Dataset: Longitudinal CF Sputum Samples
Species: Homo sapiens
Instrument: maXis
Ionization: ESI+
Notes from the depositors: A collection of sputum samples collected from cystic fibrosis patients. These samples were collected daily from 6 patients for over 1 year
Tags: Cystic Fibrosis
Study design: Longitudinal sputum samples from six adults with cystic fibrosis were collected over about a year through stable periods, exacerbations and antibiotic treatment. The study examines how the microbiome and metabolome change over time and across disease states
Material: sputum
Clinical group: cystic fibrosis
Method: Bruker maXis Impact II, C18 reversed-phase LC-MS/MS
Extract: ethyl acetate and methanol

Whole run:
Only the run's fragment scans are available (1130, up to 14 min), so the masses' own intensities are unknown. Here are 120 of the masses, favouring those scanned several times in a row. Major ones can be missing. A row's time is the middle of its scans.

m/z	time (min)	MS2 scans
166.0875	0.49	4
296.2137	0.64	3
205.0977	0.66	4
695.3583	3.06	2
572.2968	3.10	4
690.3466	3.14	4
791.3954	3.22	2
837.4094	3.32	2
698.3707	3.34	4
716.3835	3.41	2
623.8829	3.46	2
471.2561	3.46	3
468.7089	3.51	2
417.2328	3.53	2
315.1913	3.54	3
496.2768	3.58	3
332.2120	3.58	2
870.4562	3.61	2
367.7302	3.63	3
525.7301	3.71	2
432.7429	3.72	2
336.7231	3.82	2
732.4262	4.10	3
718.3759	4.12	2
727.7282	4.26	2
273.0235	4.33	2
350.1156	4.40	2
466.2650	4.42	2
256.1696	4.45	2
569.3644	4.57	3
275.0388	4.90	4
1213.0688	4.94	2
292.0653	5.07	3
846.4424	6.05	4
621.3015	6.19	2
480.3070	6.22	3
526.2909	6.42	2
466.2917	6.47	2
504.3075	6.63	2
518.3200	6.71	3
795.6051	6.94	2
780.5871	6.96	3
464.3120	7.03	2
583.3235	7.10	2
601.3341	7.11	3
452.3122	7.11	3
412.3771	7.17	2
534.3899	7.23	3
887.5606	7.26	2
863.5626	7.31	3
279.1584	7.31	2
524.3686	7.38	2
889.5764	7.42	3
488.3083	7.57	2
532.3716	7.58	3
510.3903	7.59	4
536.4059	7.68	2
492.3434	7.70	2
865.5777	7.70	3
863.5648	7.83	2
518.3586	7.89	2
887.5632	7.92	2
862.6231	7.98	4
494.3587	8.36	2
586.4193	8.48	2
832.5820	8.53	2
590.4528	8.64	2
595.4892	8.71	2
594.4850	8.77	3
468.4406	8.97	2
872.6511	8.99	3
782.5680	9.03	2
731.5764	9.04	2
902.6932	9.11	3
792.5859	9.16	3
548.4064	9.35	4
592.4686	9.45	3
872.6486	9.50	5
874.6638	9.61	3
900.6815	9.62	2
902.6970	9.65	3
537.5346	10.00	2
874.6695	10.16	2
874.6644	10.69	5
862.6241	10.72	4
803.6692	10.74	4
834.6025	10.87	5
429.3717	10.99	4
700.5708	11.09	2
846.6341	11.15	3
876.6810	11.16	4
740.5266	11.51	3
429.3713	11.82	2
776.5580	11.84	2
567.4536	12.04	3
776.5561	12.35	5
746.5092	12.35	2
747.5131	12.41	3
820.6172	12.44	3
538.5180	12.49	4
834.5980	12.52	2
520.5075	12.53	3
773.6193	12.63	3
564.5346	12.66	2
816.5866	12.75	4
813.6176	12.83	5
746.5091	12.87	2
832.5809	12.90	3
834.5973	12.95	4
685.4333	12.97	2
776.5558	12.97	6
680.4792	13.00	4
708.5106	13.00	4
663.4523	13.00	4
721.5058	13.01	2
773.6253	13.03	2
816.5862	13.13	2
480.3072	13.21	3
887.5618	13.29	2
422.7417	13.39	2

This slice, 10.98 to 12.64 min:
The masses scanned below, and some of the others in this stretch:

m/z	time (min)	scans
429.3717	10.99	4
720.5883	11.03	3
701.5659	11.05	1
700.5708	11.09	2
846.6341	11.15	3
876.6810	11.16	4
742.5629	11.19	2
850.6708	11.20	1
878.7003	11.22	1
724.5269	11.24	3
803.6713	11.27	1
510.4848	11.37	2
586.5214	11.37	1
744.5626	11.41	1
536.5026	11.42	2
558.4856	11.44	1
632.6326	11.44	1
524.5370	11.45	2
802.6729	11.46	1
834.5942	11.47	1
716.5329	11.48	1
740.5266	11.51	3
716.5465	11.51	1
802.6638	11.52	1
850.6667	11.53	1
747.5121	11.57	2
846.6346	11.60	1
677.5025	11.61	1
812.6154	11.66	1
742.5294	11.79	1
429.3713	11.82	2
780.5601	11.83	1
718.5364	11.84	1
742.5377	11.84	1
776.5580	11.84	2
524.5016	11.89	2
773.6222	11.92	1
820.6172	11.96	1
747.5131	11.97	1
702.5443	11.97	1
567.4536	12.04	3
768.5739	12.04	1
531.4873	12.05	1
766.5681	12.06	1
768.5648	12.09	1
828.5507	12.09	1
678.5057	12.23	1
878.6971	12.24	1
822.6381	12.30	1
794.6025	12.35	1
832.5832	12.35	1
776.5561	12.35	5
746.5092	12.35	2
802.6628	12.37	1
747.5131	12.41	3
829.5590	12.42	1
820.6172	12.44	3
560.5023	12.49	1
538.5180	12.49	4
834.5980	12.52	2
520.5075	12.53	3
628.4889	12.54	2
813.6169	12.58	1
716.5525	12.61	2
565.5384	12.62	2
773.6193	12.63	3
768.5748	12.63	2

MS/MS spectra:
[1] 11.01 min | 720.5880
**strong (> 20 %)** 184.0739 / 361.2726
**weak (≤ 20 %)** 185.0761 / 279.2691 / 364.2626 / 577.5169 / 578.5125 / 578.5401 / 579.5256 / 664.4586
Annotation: ether phosphatidylcholine; PC O-32:0; C40H82NO7P; [M+H]+. Sum composition; the individual chains are not resolved.
Peaks:
- 577.5169: C37H69O4+
- 361.2726: C23H37O3+
- 279.2691: C19H35O+

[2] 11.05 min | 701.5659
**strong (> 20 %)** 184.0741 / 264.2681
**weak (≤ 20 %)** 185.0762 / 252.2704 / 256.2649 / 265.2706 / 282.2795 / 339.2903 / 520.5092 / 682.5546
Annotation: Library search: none. Formula candidates: C39H77N2O8+ 0.08.

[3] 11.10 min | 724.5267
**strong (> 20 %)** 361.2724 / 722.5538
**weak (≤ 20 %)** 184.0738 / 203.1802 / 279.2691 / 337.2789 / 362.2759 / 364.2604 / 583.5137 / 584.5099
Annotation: Ion formula C41H75NO7P+; adduct and structure open.

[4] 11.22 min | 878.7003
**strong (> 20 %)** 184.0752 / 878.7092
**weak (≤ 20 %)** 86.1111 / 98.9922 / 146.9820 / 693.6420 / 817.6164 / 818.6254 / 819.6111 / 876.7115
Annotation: Best ion formula, uncertain: C52H97NO7P+. (p = 0.51)

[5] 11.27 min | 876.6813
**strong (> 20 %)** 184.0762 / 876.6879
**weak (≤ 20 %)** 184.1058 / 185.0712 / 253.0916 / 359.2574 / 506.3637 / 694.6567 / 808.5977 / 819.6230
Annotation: C52H95NO7P+; most likely C52H94NO7P as [M+H]+. No structure assigned. (p = 0.77).
Peaks:
- 876.6879: C52H95NO7P+ precursor
- 819.6230: C49H88O7P+ loss of C3H7N
- 506.3637: C26H53NO6P+
- 359.2574: C23H35O3+

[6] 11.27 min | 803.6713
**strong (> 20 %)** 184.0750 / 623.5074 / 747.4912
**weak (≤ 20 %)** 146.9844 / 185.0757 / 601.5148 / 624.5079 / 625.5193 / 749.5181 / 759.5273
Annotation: A weak lead: PC O-38:1, C46H92NO7P, [M+H]+. The selected precursor is its M+1 isotope peak. (p = 0.65)

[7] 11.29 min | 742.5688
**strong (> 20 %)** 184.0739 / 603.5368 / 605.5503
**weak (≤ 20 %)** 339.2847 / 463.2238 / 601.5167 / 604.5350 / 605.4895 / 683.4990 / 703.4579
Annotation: A weak lead: PC O-34:3, C42H80NO7P, [M+H]+. A better scan would help confirm this. (p = 0.53).
Peaks:
- 683.4990: C39H72O7P+ loss of C3H9N
- 605.5503: C39H73O4+ loss of C3H8NO3P
- 603.5368: C39H71O4+ loss of C3H10NO3P
- 601.5167: C39H69O4+

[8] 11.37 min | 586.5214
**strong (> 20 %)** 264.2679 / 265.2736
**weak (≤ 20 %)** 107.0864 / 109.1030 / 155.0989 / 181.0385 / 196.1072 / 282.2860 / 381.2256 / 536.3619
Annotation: Likely the lipid Cer 38:5;O2 (C38H67NO3, [M+H]+). (p = 0.77).
Peaks:
- 264.2679: C18H34N+
- 107.0864: C8H11+

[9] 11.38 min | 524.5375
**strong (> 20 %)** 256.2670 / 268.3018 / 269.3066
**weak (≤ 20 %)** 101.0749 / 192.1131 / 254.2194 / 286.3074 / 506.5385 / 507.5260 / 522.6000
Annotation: Best ion formula, uncertain: C34H70NO2+.

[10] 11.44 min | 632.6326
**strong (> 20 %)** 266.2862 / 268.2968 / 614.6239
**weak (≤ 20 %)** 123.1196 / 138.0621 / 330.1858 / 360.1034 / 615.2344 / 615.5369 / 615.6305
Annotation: Best ion formula, uncertain: C42H82NO2+. A better scan would help confirm this.

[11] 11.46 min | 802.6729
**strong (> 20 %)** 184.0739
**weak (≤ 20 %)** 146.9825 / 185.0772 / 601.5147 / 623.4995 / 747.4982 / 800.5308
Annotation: Best ion formula, uncertain: C46H93NO7P+. A better scan would help confirm this. (p = 0.51).
Peaks:
- 623.4995: C34H72O7P+ loss of C12H21N
- 146.9825: C4H4O4P+

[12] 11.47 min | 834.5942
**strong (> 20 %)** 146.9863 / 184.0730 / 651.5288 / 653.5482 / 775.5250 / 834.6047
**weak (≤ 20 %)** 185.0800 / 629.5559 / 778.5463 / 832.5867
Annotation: Likely the lipid PC 40:6 (C48H84NO8P, [M+H]+). A better scan would help confirm this. (p = 0.75).
Peaks:
- 834.6047: C48H85NO8P+ precursor
- 775.5250: C45H76O8P+ loss of C3H9N
- 185.0800: C9H13O4+

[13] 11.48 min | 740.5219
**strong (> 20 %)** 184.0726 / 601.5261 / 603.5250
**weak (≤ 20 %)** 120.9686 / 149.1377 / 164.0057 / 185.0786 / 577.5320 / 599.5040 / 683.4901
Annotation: Best ion formula, uncertain: C41H75NO8P+. (p = 0.82). Class: Glycerophospholipids.
Peaks:
- 599.5040: C39H67O4+ loss of C2H8NO4P
- 120.9686: C2H2O4P+

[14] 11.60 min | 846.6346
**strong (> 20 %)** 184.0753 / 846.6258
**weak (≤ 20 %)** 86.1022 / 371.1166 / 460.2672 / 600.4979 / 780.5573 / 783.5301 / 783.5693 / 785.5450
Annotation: Best ion formula, uncertain: C50H89NO7P+. (p = 0.54).
Peaks:
- 846.6258: C50H89NO7P+ precursor
- 783.5693: C48H80O6P+
- 600.4979: C38H66NO4+

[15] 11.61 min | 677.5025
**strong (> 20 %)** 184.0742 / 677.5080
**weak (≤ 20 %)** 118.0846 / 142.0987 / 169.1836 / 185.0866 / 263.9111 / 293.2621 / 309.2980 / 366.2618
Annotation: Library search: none. No formula scored well. By mass alone: 118.0846 C5H12NO2+.

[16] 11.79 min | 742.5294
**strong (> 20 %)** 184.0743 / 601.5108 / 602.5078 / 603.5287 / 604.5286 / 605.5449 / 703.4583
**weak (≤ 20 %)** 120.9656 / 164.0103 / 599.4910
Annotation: Best ion formula, uncertain: C41H77NO8P+. A better scan would help confirm this. (p = 0.67).
Peaks:
- 604.5286: C38H70NO4+ loss of C3H7O4P
- 164.0103: C4H7NO4P+

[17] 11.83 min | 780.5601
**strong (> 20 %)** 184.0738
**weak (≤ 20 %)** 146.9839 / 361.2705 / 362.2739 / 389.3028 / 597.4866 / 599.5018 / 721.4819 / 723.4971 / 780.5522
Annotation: A weak lead: PC 36:5, C44H78NO8P, [M+H]+. A better scan would help confirm this. (p = 0.64).
Peaks:
- 780.5522: C44H79NO8P+ precursor
- 723.4971: C41H72O8P+ loss of C3H7N
- 721.4819: C41H70O8P+ loss of C3H9N
- 599.5018: C39H67O4+ loss of C5H12NO4P
- 389.3028: C25H41O3+
- 361.2705: C23H37O3+
- 146.9839: C4H4O4P+

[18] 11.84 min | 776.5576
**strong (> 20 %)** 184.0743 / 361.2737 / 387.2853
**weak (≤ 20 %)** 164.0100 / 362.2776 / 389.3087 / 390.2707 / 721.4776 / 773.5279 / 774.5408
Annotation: Best ion formula, uncertain: C45H79NO7P+. (p = 0.79). Class: Glycerophospholipids.
Peaks:
- 387.2853: C25H39O3+
- 361.2737: C23H37O3+
- 164.0100: C4H7NO4P+

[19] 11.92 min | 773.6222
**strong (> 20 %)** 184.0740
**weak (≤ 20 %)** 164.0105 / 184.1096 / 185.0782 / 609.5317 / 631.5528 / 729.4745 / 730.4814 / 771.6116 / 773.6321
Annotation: A weak lead: SM 38:2;O3, C43H85N2O7P, [M+H]+. A better scan would help confirm this. (p = 0.54).
Peaks:
- 184.1096: C6H19NO3P+
- 164.0105: C4H7NO4P+

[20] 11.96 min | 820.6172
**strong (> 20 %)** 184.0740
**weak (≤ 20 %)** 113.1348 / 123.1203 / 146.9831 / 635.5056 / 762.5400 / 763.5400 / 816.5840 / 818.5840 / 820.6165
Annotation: A weak lead: PC O-40:6, C48H86NO7P, [M+H]+. A better scan would help confirm this. (p = 0.66).
Peaks:
- 820.6165: C48H87NO7P+ precursor
- 762.5400: C44H77NO7P+ loss of C4H10
- 635.5056: C35H72O7P+ loss of C13H15N
- 146.9831: C4H4O4P+

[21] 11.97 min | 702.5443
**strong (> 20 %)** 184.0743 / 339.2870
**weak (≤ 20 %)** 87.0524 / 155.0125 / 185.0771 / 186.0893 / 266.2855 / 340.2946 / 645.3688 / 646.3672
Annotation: Best ion formula, uncertain: C39H77NO7P+.
Peaks:
- 339.2870: C21H39O3+
- 266.2855: C18H36N+

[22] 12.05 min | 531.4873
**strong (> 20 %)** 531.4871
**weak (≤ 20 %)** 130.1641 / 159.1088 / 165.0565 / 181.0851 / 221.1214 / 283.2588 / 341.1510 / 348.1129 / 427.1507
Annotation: Best ion formula, uncertain: C32H64N2NaO2+. This ion alone may not settle the call.

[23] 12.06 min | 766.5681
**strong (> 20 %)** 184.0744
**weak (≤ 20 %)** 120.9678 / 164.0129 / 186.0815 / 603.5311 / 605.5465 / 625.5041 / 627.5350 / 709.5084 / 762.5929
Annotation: Best ion formula, uncertain: C44H81NO7P+. (p = 0.83). Class: Glycerophospholipids.
Peaks:
- 709.5084: C41H74O7P+ loss of C3H7N
- 627.5350: C41H71O4+ loss of C3H10NO3P
- 603.5311: C39H71O4+ loss of C5H10NO3P
- 120.9678: C2H2O4P+

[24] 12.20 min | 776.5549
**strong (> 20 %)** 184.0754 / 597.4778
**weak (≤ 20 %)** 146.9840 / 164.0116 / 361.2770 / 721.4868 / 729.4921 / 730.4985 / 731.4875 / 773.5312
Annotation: Best ion formula, uncertain: C45H79NO7P+.
Peaks:
- 146.9840: C4H4O4P+

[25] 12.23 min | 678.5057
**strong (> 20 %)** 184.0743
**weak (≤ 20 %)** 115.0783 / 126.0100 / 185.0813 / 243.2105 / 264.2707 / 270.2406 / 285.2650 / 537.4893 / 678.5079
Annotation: Best ion formula, uncertain: C36H73NO8P+. (p = 0.79). Class: Glycerophospholipids.
Peaks:
- 678.5079: C36H73NO8P+ precursor
- 537.4893: C34H65O4+ loss of C2H8NO4P
- 270.2406: C16H32NO2+
- 243.2105: C18H27+
- 185.0813: C9H13O4+

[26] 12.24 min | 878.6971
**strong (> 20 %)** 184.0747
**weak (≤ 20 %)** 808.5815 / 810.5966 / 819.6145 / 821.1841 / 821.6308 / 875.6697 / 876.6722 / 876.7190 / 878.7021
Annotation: C52H97NO7P+; most likely C52H96NO7P as [M+H]+. No structure assigned. (p = 0.76)

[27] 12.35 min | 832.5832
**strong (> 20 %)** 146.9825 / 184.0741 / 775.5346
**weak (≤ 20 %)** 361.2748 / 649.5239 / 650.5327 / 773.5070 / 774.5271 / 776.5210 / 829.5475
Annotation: C48H83NO8P+; most likely C48H82NO8P as [M+H]+. No structure assigned. (p = 0.75).
Peaks:
- 776.5210: C44H75NO8P+ loss of C4H8
- 773.5070: C45H74O8P+ loss of C3H9N
- 361.2748: C23H37O3+
- 146.9825: C4H4O4P+

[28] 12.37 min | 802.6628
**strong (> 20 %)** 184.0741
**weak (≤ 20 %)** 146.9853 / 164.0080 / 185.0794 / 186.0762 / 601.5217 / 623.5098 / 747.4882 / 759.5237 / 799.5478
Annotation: A weak lead: PC O-38:1, C46H92NO7P, [M+H]+. A better scan would help confirm this. (p = 0.51).
Peaks:
- 146.9853: C4H4O4P+

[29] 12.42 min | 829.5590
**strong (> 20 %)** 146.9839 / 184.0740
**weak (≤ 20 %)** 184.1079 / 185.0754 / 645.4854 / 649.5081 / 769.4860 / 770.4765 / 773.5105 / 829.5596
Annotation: A weak lead: PC 40:9, C48H78NO8P, [M+H]+. The selected precursor is its M+1 isotope peak. (p = 0.61)

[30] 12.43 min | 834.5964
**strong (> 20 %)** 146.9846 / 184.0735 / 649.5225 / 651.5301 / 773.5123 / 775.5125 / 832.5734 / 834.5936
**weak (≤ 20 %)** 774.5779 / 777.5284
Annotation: A weak lead: PC 40:6, C48H84NO8P, [M+H]+. (p = 0.58).
Peaks:
- 834.5936: C48H85NO8P+ precursor
- 774.5779: C46H81NO6P+ loss of C2H4O2
- 649.5225: C43H69O4+
- 146.9846: C4H4O4P+

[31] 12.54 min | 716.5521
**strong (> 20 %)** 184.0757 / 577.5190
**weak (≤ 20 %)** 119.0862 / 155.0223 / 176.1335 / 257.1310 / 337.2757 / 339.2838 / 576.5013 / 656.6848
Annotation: Best ion formula, uncertain: C40H79NO7P+. A better scan would help confirm this. (p = 0.58).
Peaks:
- 577.5190: C37H69O4+ loss of C3H10NO3P
- 119.0862: C9H11+

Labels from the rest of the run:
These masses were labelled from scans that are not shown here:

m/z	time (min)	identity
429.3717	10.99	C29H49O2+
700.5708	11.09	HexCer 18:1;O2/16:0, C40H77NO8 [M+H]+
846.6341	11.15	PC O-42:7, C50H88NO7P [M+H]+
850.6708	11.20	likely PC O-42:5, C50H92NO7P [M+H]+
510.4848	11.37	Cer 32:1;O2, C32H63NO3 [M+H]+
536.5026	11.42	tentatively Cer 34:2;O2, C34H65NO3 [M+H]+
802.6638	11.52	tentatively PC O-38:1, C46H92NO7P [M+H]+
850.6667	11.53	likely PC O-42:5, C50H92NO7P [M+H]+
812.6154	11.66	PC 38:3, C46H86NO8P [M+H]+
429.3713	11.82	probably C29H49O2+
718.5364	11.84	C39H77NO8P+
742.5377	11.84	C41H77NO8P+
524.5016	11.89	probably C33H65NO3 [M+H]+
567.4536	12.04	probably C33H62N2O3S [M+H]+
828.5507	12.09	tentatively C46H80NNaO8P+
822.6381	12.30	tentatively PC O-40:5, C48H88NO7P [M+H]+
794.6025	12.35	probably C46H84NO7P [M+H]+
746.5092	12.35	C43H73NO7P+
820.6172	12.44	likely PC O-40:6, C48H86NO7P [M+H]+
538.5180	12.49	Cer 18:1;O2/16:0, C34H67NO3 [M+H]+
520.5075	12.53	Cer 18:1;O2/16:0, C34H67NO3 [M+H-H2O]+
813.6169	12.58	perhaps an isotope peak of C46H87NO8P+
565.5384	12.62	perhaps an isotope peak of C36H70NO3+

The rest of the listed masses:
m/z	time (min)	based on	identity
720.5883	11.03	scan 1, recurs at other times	PC O-32:0, C40H82NO7P [M+H]+ (perhaps background, or a peak's tail)
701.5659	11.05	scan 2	unknown
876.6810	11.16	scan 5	probably C52H94NO7P [M+H]+
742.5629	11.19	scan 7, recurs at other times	tentatively PC O-34:3, C42H80NO7P [M+H]+ (perhaps background, or a peak's tail)
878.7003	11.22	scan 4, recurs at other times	tentatively C52H97NO7P+ (perhaps background, or a peak's tail)
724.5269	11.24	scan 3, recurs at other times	probably C41H75NO7P+ (perhaps background, or a peak's tail)
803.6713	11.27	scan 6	perhaps an isotope peak of C46H93NO7P+
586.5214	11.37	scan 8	likely Cer 38:5;O2, C38H67NO3 [M+H]+
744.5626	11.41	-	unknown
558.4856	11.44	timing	probably [M+Na]+ of the molecule that gives 536.5026 (tentatively Cer 34:2;O2)
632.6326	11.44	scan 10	tentatively C42H82NO2+
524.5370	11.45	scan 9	tentatively C34H70NO2+
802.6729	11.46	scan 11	tentatively C46H93NO7P+
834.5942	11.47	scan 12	likely PC 40:6, C48H84NO8P [M+H]+
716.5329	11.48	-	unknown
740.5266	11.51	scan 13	tentatively C41H75NO8P+
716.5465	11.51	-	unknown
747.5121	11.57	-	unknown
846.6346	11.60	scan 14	tentatively C50H89NO7P+
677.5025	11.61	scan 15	unknown
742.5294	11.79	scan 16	tentatively C41H77NO8P+
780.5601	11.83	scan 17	tentatively PC 36:5, C44H78NO8P [M+H]+
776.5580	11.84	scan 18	tentatively C45H79NO7P+
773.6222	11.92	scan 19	tentatively SM 38:2;O3, C43H85N2O7P [M+H]+
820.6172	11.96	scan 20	tentatively PC O-40:6, C48H86NO7P [M+H]+
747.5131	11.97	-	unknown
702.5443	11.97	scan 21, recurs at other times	tentatively C39H77NO7P+ (perhaps background, or a peak's tail)
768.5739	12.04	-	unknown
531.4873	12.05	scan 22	tentatively C32H64N2NaO2+
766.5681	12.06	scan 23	tentatively C44H81NO7P+
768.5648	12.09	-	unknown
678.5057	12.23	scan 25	tentatively C36H73NO8P+
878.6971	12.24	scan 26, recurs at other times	probably C52H96NO7P [M+H]+ (perhaps background, or a peak's tail)
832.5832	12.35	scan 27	probably C48H82NO8P [M+H]+
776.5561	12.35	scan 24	tentatively C45H79NO7P+
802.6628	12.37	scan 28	tentatively PC O-38:1, C46H92NO7P [M+H]+
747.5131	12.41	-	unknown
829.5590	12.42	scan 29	perhaps an isotope peak of C48H79NO8P+
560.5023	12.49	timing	probably [M+Na]+ of the molecule that gives 538.5180 (Cer 18:1;O2/16:0)
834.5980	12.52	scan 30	tentatively PC 40:6, C48H84NO8P [M+H]+
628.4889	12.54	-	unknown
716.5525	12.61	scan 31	tentatively C40H79NO7P+
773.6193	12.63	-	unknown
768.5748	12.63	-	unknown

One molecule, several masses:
- At 11.42 min, 2 masses probably come from one molecule, tentatively Cer 34:2;O2 (C34H65NO3): 536.5026 [M+H]+ and 558.4856 [M+Na]+.
- At 12.49 min, 2 masses probably come from one molecule, Cer 18:1;O2/16:0 (C34H67NO3): 538.5180 [M+H]+ and 560.5023 [M+Na]+.